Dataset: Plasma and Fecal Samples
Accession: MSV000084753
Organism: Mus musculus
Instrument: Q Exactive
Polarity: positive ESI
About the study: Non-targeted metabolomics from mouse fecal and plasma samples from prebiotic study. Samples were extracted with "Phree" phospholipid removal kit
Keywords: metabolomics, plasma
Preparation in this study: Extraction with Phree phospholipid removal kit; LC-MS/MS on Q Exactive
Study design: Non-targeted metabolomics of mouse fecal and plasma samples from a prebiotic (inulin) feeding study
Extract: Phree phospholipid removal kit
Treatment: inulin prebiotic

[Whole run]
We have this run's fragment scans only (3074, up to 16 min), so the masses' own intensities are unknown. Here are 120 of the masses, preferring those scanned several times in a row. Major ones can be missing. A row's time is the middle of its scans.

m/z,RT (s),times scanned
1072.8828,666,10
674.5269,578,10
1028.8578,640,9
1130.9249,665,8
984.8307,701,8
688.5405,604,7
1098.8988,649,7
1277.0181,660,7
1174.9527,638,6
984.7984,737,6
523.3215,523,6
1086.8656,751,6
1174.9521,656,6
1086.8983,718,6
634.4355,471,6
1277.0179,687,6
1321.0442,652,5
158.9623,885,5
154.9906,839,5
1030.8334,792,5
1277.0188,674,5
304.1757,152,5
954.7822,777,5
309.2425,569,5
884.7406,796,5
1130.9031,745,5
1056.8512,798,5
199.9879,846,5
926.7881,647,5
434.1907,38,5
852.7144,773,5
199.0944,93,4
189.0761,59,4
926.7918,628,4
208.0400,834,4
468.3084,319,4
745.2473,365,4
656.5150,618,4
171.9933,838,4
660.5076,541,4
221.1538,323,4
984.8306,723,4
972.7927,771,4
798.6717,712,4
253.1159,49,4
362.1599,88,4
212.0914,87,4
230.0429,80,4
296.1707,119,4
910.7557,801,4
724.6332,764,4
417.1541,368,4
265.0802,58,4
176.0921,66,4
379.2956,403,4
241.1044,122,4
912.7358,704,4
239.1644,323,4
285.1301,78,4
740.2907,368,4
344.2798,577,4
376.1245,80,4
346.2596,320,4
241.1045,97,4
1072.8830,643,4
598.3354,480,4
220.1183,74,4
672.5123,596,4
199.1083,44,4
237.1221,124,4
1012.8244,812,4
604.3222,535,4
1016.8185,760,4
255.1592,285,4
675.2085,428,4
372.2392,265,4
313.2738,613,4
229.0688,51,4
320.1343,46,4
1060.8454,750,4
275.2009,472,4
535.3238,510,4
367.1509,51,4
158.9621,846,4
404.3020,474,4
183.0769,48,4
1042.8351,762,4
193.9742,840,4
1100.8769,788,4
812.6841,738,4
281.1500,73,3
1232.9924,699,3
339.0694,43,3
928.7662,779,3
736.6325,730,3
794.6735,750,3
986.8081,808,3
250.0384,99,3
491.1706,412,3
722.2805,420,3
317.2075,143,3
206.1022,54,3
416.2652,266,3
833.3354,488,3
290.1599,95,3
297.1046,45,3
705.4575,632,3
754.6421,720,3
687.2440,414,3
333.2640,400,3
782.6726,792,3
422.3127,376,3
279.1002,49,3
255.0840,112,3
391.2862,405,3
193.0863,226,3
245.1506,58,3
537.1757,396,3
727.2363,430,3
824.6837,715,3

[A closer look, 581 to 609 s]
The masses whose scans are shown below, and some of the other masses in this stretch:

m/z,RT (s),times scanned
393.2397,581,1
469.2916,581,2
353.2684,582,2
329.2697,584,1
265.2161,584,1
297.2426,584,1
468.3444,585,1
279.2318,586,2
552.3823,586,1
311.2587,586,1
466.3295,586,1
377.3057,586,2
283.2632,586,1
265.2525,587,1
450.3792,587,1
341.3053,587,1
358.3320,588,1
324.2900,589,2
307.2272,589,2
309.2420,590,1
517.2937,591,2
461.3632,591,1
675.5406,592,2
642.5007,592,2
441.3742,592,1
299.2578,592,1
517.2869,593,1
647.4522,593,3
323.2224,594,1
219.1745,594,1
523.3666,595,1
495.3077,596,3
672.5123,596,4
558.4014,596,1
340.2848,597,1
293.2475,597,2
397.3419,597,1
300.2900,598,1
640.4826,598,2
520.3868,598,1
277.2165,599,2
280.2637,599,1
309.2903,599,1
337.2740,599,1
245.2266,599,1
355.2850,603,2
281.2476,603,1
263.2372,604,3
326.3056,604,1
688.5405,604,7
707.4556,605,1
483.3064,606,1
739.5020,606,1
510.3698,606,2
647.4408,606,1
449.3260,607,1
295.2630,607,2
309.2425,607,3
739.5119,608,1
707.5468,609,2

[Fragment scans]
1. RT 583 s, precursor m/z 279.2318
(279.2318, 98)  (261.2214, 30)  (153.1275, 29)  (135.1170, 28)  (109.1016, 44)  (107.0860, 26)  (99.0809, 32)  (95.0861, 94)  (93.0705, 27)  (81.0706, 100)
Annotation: Ion formula C18H31O2+; adduct and structure open.
Peaks: 81.0706 C6H9+; 93.0705 C7H9+; 95.0861 C7H11+; 99.0809 C6H11O+; 107.0860 C8H11+; 109.1016 C8H13+; 135.1170 C10H15+; 153.1275 C10H17O+; 261.2214 C18H29O+ loss of H2O; 279.2318 precursor

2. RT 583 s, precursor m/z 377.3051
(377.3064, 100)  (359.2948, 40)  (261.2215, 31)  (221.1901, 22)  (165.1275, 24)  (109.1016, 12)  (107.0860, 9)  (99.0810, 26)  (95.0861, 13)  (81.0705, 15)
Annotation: Ion formula C24H41O3+; adduct and structure open.
Peaks: 81.0705 C6H9+; 95.0861 C7H11+; 99.0810 C6H11O+; 107.0860 C8H11+; 109.1016 C8H13+; 165.1275 C11H17O+; 221.1901 C15H25O+; 261.2215 C18H29O+; 359.2948 C24H39O2+ loss of H2O; 377.3064 precursor

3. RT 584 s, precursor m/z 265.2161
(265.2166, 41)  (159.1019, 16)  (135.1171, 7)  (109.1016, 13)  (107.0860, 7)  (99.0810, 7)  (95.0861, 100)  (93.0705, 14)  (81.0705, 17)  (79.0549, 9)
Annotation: Ion formula C17H29O2+; adduct and structure open. Class: Fatty Acyls.
Peaks: 79.0549 C6H7+; 81.0705 C6H9+; 93.0705 C7H9+; 95.0861 C7H11+; 99.0810 C6H11O+; 107.0860 C8H11+; 109.1016 C8H13+; 135.1171 C10H15+; 265.2166 precursor

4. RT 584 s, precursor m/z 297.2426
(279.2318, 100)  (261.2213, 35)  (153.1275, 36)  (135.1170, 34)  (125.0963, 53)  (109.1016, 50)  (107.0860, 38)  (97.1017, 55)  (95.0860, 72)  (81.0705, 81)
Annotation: Ion formula C18H33O3+; adduct and structure open.
Peaks: 81.0705 C6H9+; 95.0860 C7H11+; 97.1017 C7H13+; 107.0860 C8H11+; 109.1016 C8H13+; 125.0963 C8H13O+; 135.1170 C10H15+; 153.1275 C10H17O+; 261.2213 C18H29O+ loss of 2 H2O; 279.2318 C18H31O2+ loss of H2O

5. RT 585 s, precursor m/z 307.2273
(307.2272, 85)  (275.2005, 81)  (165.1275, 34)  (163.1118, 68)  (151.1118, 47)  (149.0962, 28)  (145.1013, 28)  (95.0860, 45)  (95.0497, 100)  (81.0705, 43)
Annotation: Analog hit: FA 18:3;O2 | [M+H-H2O]+ | delta +14.0157 | +CH2. Ion formula C19H31O3+. Most simply one more CH2 (methylated form or homolog), position undetermined. The formula is firmer than the structure.
Peaks: 81.0705 C6H9+; 95.0497 C6H7O+; 95.0860 C7H11+; 145.1013 C11H13+; 149.0962 C10H13O+; 151.1118 C10H15O+; 163.1118 C11H15O+; 165.1275 C11H17O+; 275.2005 C18H27O2+ loss of CH4O; 307.2272 precursor

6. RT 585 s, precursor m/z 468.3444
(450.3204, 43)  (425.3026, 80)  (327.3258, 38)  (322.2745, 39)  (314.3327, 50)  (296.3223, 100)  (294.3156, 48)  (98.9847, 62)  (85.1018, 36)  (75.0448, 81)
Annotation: Ion formula C23H51NO6P+; adduct and structure open. A better scan would help confirm this.
Peaks: 75.0448 C3H7O2+; 85.1018 C6H13+; 98.9847 H4O4P+; 294.3156 C20H40N+; 322.2745 C20H36NO2+; 327.3258 C21H43O2+; 425.3026 C21H46O6P+ loss of C2H5N

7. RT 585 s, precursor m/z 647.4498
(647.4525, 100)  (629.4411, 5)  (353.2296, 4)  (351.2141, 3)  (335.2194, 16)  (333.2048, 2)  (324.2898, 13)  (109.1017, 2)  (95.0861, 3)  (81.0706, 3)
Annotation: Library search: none. No formula scored well. Precursor loses H2O to 629.4411. Fragments with one fitting formula: 109.1017 C8H13+, 95.0861 C7H11+, 81.0706 C6H9+.

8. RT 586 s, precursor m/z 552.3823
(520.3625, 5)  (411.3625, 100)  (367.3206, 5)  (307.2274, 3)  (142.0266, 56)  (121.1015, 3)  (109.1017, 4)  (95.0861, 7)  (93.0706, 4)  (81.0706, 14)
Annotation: Formula only (level 4): C31H54NO5P, [M+H]+.
Peaks: 81.0706 C6H9+; 95.0861 C7H11+; 142.0266 C2H9NO4P+; 411.3625 C29H47O+

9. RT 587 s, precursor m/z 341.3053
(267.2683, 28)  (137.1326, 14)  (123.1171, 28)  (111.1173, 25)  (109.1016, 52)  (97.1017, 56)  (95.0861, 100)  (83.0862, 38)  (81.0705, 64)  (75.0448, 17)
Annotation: Ion formula C21H41O3+; adduct and structure open.
Peaks: 75.0448 C3H7O2+; 81.0705 C6H9+; 83.0862 C6H11+; 95.0861 C7H11+; 97.1017 C7H13+; 109.1016 C8H13+; 111.1173 C8H15+; 123.1171 C9H15+; 137.1326 C10H17+; 267.2683 C18H35O+ loss of C3H6O2

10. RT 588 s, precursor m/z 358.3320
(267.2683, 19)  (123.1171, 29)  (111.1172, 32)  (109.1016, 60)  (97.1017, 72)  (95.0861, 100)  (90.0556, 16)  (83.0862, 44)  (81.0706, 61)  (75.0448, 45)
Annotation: Ion formula C21H44NO3+; adduct and structure open.
Peaks: 75.0448 C3H7O2+; 81.0706 C6H9+; 83.0862 C6H11+; 95.0861 C7H11+; 97.1017 C7H13+; 109.1016 C8H13+; 111.1172 C8H15+; 123.1171 C9H15+; 267.2683 C18H35O+ loss of C3H9NO2

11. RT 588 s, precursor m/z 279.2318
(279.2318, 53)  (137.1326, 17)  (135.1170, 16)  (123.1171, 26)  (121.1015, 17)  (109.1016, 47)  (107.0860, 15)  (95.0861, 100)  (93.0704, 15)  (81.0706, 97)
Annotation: C18H30O2, seen as [M+H]+: FA 18:3. The chain is known only by its carbons and double bonds.
Peaks: 81.0706 C6H9+; 93.0704 C7H9+; 95.0861 C7H11+; 107.0860 C8H11+; 109.1016 C8H13+; 121.1015 C9H13+; 123.1171 C9H15+; 135.1170 C10H15+; 137.1326 C10H17+; 279.2318 precursor

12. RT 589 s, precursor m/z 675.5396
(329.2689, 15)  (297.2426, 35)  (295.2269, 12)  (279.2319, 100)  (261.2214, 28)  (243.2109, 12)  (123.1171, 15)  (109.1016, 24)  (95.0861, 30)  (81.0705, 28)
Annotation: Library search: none. Formula candidates: C38H75O9+, score 0.59. If right, neutral C38H74O9, [M+H]+. Assuming C38H75O9+: fragment formulas: 329.2689 C19H37O4+, 297.2426 C18H33O3+, 295.2269 C18H31O3+, 279.2319 C18H31O2+, 261.2214 C18H29O+, 243.2109 C18H27+, 123.1171 C9H15+, 109.1016 C8H13+, 95.0861 C7H11+, 81.0705 C6H9+.

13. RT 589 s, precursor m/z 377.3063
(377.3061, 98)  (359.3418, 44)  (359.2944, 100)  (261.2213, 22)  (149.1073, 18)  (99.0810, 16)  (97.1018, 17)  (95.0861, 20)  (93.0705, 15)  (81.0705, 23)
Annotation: Ion formula C24H41O3+; adduct and structure open.
Peaks: 81.0705 C6H9+; 93.0705 C7H9+; 95.0861 C7H11+; 97.1018 C7H13+; 99.0810 C6H11O+; 261.2213 C18H29O+; 359.2944 C24H39O2+ loss of H2O; 377.3061 precursor

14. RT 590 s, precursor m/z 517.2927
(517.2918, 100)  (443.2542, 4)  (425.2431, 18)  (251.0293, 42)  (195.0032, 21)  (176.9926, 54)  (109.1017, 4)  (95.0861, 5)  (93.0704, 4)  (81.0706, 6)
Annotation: Tentatively the lipid LPG O-18:2 (C24H47O8P, [M+Na]+).
Peaks: 81.0706 C6H9+; 93.0704 C7H9+; 95.0861 C7H11+; 109.1017 C8H13+; 176.9926 C3H7NaO5P+; 195.0032 C3H9NaO6P+; 251.0293 C6H13NaO7P+; 425.2431 C21H39NaO5P+ loss of C3H8O3; 443.2542 C21H41NaO6P+ loss of C3H6O2; 517.2918 precursor

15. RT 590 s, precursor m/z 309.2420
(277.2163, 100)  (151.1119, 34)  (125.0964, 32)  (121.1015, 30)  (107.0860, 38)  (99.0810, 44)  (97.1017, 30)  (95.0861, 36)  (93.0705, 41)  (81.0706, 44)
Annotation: Ion formula C19H33O3+; adduct and structure open.
Peaks: 81.0706 C6H9+; 93.0705 C7H9+; 95.0861 C7H11+; 97.1017 C7H13+; 99.0810 C6H11O+; 107.0860 C8H11+; 121.1015 C9H13+; 125.0964 C8H13O+; 151.1119 C10H15O+; 277.2163 C18H29O2+ loss of CH4O

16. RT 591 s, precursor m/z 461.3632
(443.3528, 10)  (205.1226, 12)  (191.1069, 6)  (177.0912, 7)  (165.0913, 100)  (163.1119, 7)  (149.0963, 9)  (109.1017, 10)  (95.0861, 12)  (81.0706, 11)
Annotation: Ion formula C29H49O4+; adduct and structure open.
Peaks: 81.0706 C6H9+; 95.0861 C7H11+; 109.1017 C8H13+; 149.0963 C10H13O+; 163.1119 C11H15O+; 165.0913 C10H13O2+; 177.0912 C11H13O2+; 191.1069 C12H15O2+; 205.1226 C13H17O2+; 443.3528 C29H47O3+ loss of H2O

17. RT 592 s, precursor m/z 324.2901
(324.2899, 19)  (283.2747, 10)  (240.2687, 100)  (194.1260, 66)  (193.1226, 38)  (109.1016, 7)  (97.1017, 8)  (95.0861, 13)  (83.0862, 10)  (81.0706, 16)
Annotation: Ion formula C20H38NO2+; adduct and structure open.
Peaks: 81.0706 C6H9+; 83.0862 C6H11+; 95.0861 C7H11+; 97.1017 C7H13+; 109.1016 C8H13+; 240.2687 C16H34N+ loss of C4H4O2; 324.2899 precursor

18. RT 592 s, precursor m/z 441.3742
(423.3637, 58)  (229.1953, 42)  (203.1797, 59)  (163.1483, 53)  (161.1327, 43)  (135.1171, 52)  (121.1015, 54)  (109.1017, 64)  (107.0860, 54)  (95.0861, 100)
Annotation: Ion formula C30H49O2+; adduct and structure open.
Peaks: 95.0861 C7H11+; 107.0860 C8H11+; 109.1017 C8H13+; 121.1015 C9H13+; 135.1171 C10H15+; 161.1327 C12H17+; 163.1483 C12H19+; 203.1797 C15H23+; 229.1953 C17H25+; 423.3637 C30H47O+ loss of H2O

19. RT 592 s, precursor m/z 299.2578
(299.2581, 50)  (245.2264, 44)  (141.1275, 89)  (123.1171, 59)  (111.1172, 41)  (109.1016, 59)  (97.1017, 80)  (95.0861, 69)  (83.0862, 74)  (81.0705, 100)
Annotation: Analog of FA 18:2; mass difference +18.0106, +H2O. That gives C18H35O3+. Most simply water added: a hydrated form, or a less dehydrated ion of the same compound, position undetermined. The link is tentative.
Peaks: 81.0705 C6H9+; 83.0862 C6H11+; 95.0861 C7H11+; 97.1017 C7H13+; 109.1016 C8H13+; 111.1172 C8H15+; 123.1171 C9H15+; 141.1275 C9H17O+; 245.2264 C18H29+ loss of 3 H2O; 299.2581 precursor

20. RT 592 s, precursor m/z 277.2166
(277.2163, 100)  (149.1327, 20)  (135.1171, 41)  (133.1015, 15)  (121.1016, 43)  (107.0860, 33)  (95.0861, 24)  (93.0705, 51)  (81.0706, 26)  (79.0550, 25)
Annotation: Ion formula C18H29O2+; adduct and structure open.
Peaks: 79.0550 C6H7+; 81.0706 C6H9+; 93.0705 C7H9+; 95.0861 C7H11+; 107.0860 C8H11+; 121.1016 C9H13+; 133.1015 C10H13+; 135.1171 C10H15+; 149.1327 C11H17+; 277.2163 precursor

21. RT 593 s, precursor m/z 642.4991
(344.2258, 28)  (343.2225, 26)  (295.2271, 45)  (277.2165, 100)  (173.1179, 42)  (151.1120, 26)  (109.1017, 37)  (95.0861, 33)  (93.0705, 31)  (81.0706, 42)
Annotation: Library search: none. No formula scored well. Fragments with one fitting formula: 173.1179 C9H17O3+, 151.1120 C10H15O+, 109.1017 C8H13+, 95.0861 C7H11+, 93.0705 C7H9+, 81.0706 C6H9+.

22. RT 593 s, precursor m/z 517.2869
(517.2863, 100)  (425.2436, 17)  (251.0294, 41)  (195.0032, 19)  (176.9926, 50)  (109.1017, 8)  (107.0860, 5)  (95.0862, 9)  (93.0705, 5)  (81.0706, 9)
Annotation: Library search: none. No formula scored well. Fragments with one fitting formula: 109.1017 C8H13+, 107.0860 C8H11+, 95.0862 C7H11+, 93.0705 C7H9+, 81.0706 C6H9+.

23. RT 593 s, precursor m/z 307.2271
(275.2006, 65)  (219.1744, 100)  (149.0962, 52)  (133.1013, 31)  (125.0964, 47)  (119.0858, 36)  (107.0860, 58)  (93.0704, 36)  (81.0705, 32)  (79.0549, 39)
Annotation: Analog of FA 18:4;O; mass difference +14.0157, +CH2. So [M+H]+ of C19H30O3. Reads as one more CH2 (methylated form or homolog). The formula is firmer than the structure.
Peaks: 79.0549 C6H7+; 81.0705 C6H9+; 93.0704 C7H9+; 107.0860 C8H11+; 119.0858 C9H11+; 125.0964 C8H13O+; 133.1013 C10H13+; 149.0962 C10H13O+; 275.2006 C18H27O2+ loss of CH4O

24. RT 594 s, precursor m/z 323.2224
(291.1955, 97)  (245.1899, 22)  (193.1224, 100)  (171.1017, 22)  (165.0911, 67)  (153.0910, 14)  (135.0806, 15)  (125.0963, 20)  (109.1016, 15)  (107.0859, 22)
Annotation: Ion C19H31O4+, likely [M+H]+ of C19H30O4; structure open.
Peaks: 107.0859 C8H11+; 109.1016 C8H13+; 125.0963 C8H13O+; 135.0806 C9H11O+; 153.0910 C9H13O2+; 165.0911 C10H13O2+; 171.1017 C9H15O3+; 193.1224 C12H17O2+; 245.1899 C17H25O+ loss of C2H6O3; 291.1955 C18H27O3+ loss of CH4O

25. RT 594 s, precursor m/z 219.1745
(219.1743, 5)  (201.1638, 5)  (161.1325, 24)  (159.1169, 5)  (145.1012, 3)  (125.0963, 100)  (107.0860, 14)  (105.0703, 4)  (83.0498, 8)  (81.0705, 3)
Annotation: Ion formula C15H23O+; adduct and structure open.
Peaks: 83.0498 C5H7O+; 105.0703 C8H9+; 107.0860 C8H11+; 125.0963 C8H13O+ loss of C7H10; 159.1169 C12H15+ loss of C3H8O; 161.1325 C12H17+ loss of C3H6O; 201.1638 C15H21+ loss of H2O; 219.1743 precursor

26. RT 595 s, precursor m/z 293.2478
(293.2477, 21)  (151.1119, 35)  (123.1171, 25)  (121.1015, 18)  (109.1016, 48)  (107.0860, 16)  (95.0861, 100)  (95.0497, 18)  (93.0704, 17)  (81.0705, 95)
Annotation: Ion C19H33O2+, likely [M+H]+ of C19H32O2; structure open.
Peaks: 81.0705 C6H9+; 93.0704 C7H9+; 95.0497 C6H7O+; 95.0861 C7H11+; 107.0860 C8H11+; 109.1016 C8H13+; 121.1015 C9H13+; 123.1171 C9H15+; 151.1119 C10H15O+; 293.2477 precursor

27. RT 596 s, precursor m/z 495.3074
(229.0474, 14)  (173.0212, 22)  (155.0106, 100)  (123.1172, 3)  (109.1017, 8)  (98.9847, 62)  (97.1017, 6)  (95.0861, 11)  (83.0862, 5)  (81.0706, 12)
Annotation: Ion C24H48O8P+, likely [M+H]+ of C24H47O8P; structure open. Class: Glycerophospholipids.
Peaks: 81.0706 C6H9+; 83.0862 C6H11+; 95.0861 C7H11+; 97.1017 C7H13+; 98.9847 H4O4P+; 109.1017 C8H13+; 155.0106 C3H8O5P+; 173.0212 C3H10O6P+; 229.0474 C6H14O7P+

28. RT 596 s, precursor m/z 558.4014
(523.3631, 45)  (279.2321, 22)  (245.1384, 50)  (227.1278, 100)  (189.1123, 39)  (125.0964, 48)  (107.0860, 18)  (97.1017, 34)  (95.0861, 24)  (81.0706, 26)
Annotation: Ion formula probably C30H56NO8+.
Peaks: 81.0706 C6H9+; 95.0861 C7H11+; 97.1017 C7H13+; 107.0860 C8H11+; 125.0964 C8H13O+; 189.1123 C9H17O4+; 227.1278 C12H19O4+; 245.1384 C12H21O5+; 279.2321 C18H31O2+; 523.3631 C30H51O7+ loss of H2O + NH3

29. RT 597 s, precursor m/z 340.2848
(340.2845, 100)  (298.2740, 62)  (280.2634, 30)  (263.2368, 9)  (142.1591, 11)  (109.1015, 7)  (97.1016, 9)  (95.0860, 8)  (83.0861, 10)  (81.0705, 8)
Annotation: Ion formula C20H38NO3+; adduct and structure open.
Peaks: 81.0705 C6H9+; 83.0861 C6H11+; 95.0860 C7H11+; 97.1016 C7H13+; 109.1015 C8H13+; 142.1591 C9H20N+; 263.2368 C18H31O+ loss of C2H7NO2; 280.2634 C18H34NO+ loss of C2H4O2; 298.2740 C18H36NO2+ loss of C2H2O; 340.2845 precursor

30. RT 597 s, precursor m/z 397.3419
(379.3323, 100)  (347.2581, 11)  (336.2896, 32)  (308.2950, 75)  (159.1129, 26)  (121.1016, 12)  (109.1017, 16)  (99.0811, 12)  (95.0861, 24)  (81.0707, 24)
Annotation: Formula C23H44N2O3 ([M+H]+), rings plus double bonds: 3. No structure assigned.
Peaks: 81.0707 C6H9+; 95.0861 C7H11+; 99.0811 C6H11O+; 109.1017 C8H13+; 121.1016 C9H13+; 159.1129 C7H15N2O2+; 308.2950 C20H38NO+ loss of C3H7NO2; 336.2896 C21H38NO2+ loss of C2H7NO; 379.3323 C23H43N2O2+ loss of H2O

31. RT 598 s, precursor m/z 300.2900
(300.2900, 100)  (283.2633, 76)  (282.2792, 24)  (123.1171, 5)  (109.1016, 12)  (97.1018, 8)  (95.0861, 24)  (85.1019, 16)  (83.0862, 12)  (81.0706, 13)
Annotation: [M+H]+ of C18H37NO2; probably Palmitoylethanolamide, CCCCCCCCCCCCCCCC(=O)NCCO or a near isomer. Class: Organonitrogen compounds.
Peaks: 81.0706 C6H9+; 83.0862 C6H11+; 85.1019 C6H13+; 95.0861 C7H11+; 97.1018 C7H13+; 109.1016 C8H13+; 123.1171 C9H15+; 282.2792 C18H36NO+ loss of H2O; 283.2633 C18H35O2+ loss of NH3; 300.2900 precursor

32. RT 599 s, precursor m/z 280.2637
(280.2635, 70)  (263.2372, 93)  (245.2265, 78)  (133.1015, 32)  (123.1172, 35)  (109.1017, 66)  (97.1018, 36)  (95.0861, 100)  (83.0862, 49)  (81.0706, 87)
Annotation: Ion formula C18H34NO+; adduct and structure open. Class: Fatty Acyls.
Peaks: 81.0706 C6H9+; 83.0862 C6H11+; 95.0861 C7H11+; 97.1018 C7H13+; 109.1017 C8H13+; 123.1172 C9H15+; 133.1015 C10H13+; 245.2265 C18H29+ loss of H2O + NH3; 263.2372 C18H31O+ loss of NH3; 280.2635 precursor

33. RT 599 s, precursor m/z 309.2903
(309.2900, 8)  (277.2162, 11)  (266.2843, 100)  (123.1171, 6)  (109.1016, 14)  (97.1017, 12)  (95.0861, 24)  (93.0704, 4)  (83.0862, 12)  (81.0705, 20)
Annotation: Formula C19H36N2O ([M+H]+), rings plus double bonds: 3. No structure assigned.
Peaks: 81.0705 C6H9+; 83.0862 C6H11+; 93.0704 C7H9+; 95.0861 C7H11+; 97.1017 C7H13+; 109.1016 C8H13+; 123.1171 C9H15+; 266.2843 C18H36N+ loss of HNCO; 309.2900 precursor

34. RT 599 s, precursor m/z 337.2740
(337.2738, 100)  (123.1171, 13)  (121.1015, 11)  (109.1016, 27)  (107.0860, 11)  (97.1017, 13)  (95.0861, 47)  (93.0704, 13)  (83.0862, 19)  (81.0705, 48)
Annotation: Ion formula C21H37O3+; adduct and structure open.
Peaks: 81.0705 C6H9+; 83.0862 C6H11+; 93.0704 C7H9+; 95.0861 C7H11+; 97.1017 C7H13+; 107.0860 C8H11+; 109.1016 C8H13+; 121.1015 C9H13+; 123.1171 C9H15+; 337.2738 precursor

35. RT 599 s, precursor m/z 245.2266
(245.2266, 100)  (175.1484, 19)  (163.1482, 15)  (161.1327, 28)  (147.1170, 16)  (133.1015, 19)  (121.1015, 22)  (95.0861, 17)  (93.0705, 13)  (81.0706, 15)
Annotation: Ion formula C18H29+; adduct and structure open.
Peaks: 81.0706 C6H9+; 93.0705 C7H9+; 95.0861 C7H11+; 121.1015 C9H13+; 133.1015 C10H13+; 147.1170 C11H15+ loss of C7H14; 161.1327 C12H17+ loss of C6H12; 163.1482 C12H19+ loss of C6H10; 175.1484 C13H19+ loss of C5H10; 245.2266 precursor

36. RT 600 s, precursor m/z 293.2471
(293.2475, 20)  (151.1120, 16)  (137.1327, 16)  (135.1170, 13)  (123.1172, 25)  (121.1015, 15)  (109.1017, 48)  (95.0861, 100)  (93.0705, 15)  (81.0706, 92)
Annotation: Ion C19H33O2+, likely [M+H]+ of C19H32O2; structure open.
Peaks: 81.0706 C6H9+; 93.0705 C7H9+; 95.0861 C7H11+; 109.1017 C8H13+; 121.1015 C9H13+; 123.1172 C9H15+; 135.1170 C10H15+; 137.1327 C10H17+; 151.1120 C10H15O+; 293.2475 precursor

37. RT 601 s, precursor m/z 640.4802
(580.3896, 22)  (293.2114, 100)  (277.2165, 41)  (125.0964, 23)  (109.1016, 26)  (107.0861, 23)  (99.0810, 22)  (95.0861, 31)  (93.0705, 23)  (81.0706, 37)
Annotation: Ion C36H66NO8+, likely [M+NH4]+ of C36H62O8; structure open.
Peaks: 81.0706 C6H9+; 93.0705 C7H9+; 95.0861 C7H11+; 99.0810 C6H11O+; 107.0861 C8H11+; 109.1016 C8H13+; 125.0964 C8H13O+; 277.2165 C18H29O2+; 293.2114 C18H29O3+

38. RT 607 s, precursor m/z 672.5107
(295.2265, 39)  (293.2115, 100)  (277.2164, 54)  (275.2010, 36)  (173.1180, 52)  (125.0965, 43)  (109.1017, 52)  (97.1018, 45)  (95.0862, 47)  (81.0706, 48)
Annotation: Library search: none. Formula candidates: C41H71NO4P+, score 0.15. Fragments with one fitting formula: 173.1180 C9H17O3+, 125.0965 C8H13O+, 109.1017 C8H13+, 97.1018 C7H13+, 95.0862 C7H11+, 81.0706 C6H9+.

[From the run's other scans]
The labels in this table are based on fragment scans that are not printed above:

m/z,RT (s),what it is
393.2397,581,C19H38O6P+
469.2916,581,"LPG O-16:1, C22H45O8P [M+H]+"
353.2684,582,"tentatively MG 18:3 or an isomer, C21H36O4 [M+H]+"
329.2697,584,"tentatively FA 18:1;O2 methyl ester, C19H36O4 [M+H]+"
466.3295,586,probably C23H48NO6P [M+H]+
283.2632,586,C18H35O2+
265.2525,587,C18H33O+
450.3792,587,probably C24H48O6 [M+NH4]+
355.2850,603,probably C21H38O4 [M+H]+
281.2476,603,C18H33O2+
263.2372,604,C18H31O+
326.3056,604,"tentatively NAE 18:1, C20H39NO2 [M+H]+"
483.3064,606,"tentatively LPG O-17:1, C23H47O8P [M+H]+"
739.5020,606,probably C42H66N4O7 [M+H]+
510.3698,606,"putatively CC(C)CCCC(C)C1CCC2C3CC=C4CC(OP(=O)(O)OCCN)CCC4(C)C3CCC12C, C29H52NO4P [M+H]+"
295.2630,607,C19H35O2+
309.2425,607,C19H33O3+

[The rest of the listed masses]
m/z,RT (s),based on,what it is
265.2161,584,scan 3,C17H29O2+
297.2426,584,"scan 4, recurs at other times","C18H33O3+ (perhaps background, or a peak's tail)"
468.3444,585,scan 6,probably C23H51NO6P+
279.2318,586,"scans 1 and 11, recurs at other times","putatively FA 18:3, C18H30O2 [M+H]+ (perhaps background, or a peak's tail)"
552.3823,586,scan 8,probably C31H54NO5P [M+H]+
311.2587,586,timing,probably [M+H-H2O]+ of the molecule that gives 329.2697 (tentatively FA 18:1;O2 methyl ester)
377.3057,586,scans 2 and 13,C24H41O3+
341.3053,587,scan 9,C21H41O3+
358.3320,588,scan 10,C21H44NO3+
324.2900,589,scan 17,C20H38NO2+
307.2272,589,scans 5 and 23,probably C19H30O3 [M+H]+
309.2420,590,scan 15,C19H33O3+
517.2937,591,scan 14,"tentatively LPG O-18:2, C24H47O8P [M+Na]+"
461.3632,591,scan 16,C29H49O4+
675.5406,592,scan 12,unassigned
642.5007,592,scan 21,unassigned
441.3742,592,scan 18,C30H49O2+
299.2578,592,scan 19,C18H35O3+
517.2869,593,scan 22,unassigned
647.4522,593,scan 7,unassigned
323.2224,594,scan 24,probably C19H30O4 [M+H]+
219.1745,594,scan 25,C15H23O+
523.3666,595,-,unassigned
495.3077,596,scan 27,probably C24H47O8P [M+H]+
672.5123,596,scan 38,unassigned
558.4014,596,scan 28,tentatively C30H56NO8+
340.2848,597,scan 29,C20H38NO3+
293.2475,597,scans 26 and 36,probably C19H32O2 [M+H]+
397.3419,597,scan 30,probably C23H44N2O3 [M+H]+
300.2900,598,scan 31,"likely Palmitoylethanolamide or an isomer, C18H37NO2 [M+H]+"
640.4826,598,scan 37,probably C36H62O8 [M+NH4]+
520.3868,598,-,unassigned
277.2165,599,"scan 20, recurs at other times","C18H29O2+ (perhaps background, or a peak's tail)"
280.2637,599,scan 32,C18H34NO+
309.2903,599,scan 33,probably C19H36N2O [M+H]+
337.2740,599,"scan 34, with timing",probably [M+H-H2O]+ of the molecule that gives 355.2850 (C21H38O4)
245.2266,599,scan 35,C18H29+
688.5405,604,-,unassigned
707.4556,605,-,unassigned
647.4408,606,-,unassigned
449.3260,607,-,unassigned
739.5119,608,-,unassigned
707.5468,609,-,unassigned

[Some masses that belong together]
- At 584 s, 2 masses probably come from one molecule, tentatively FA 18:1;O2 methyl ester (C19H36O4): 329.2697 [M+H]+ and 311.2587 [M+H-H2O]+.
- At 603 s, 2 masses probably come from one molecule, C21H38O4: 355.2850 [M+H]+ and 337.2740 [M+H-H2O]+.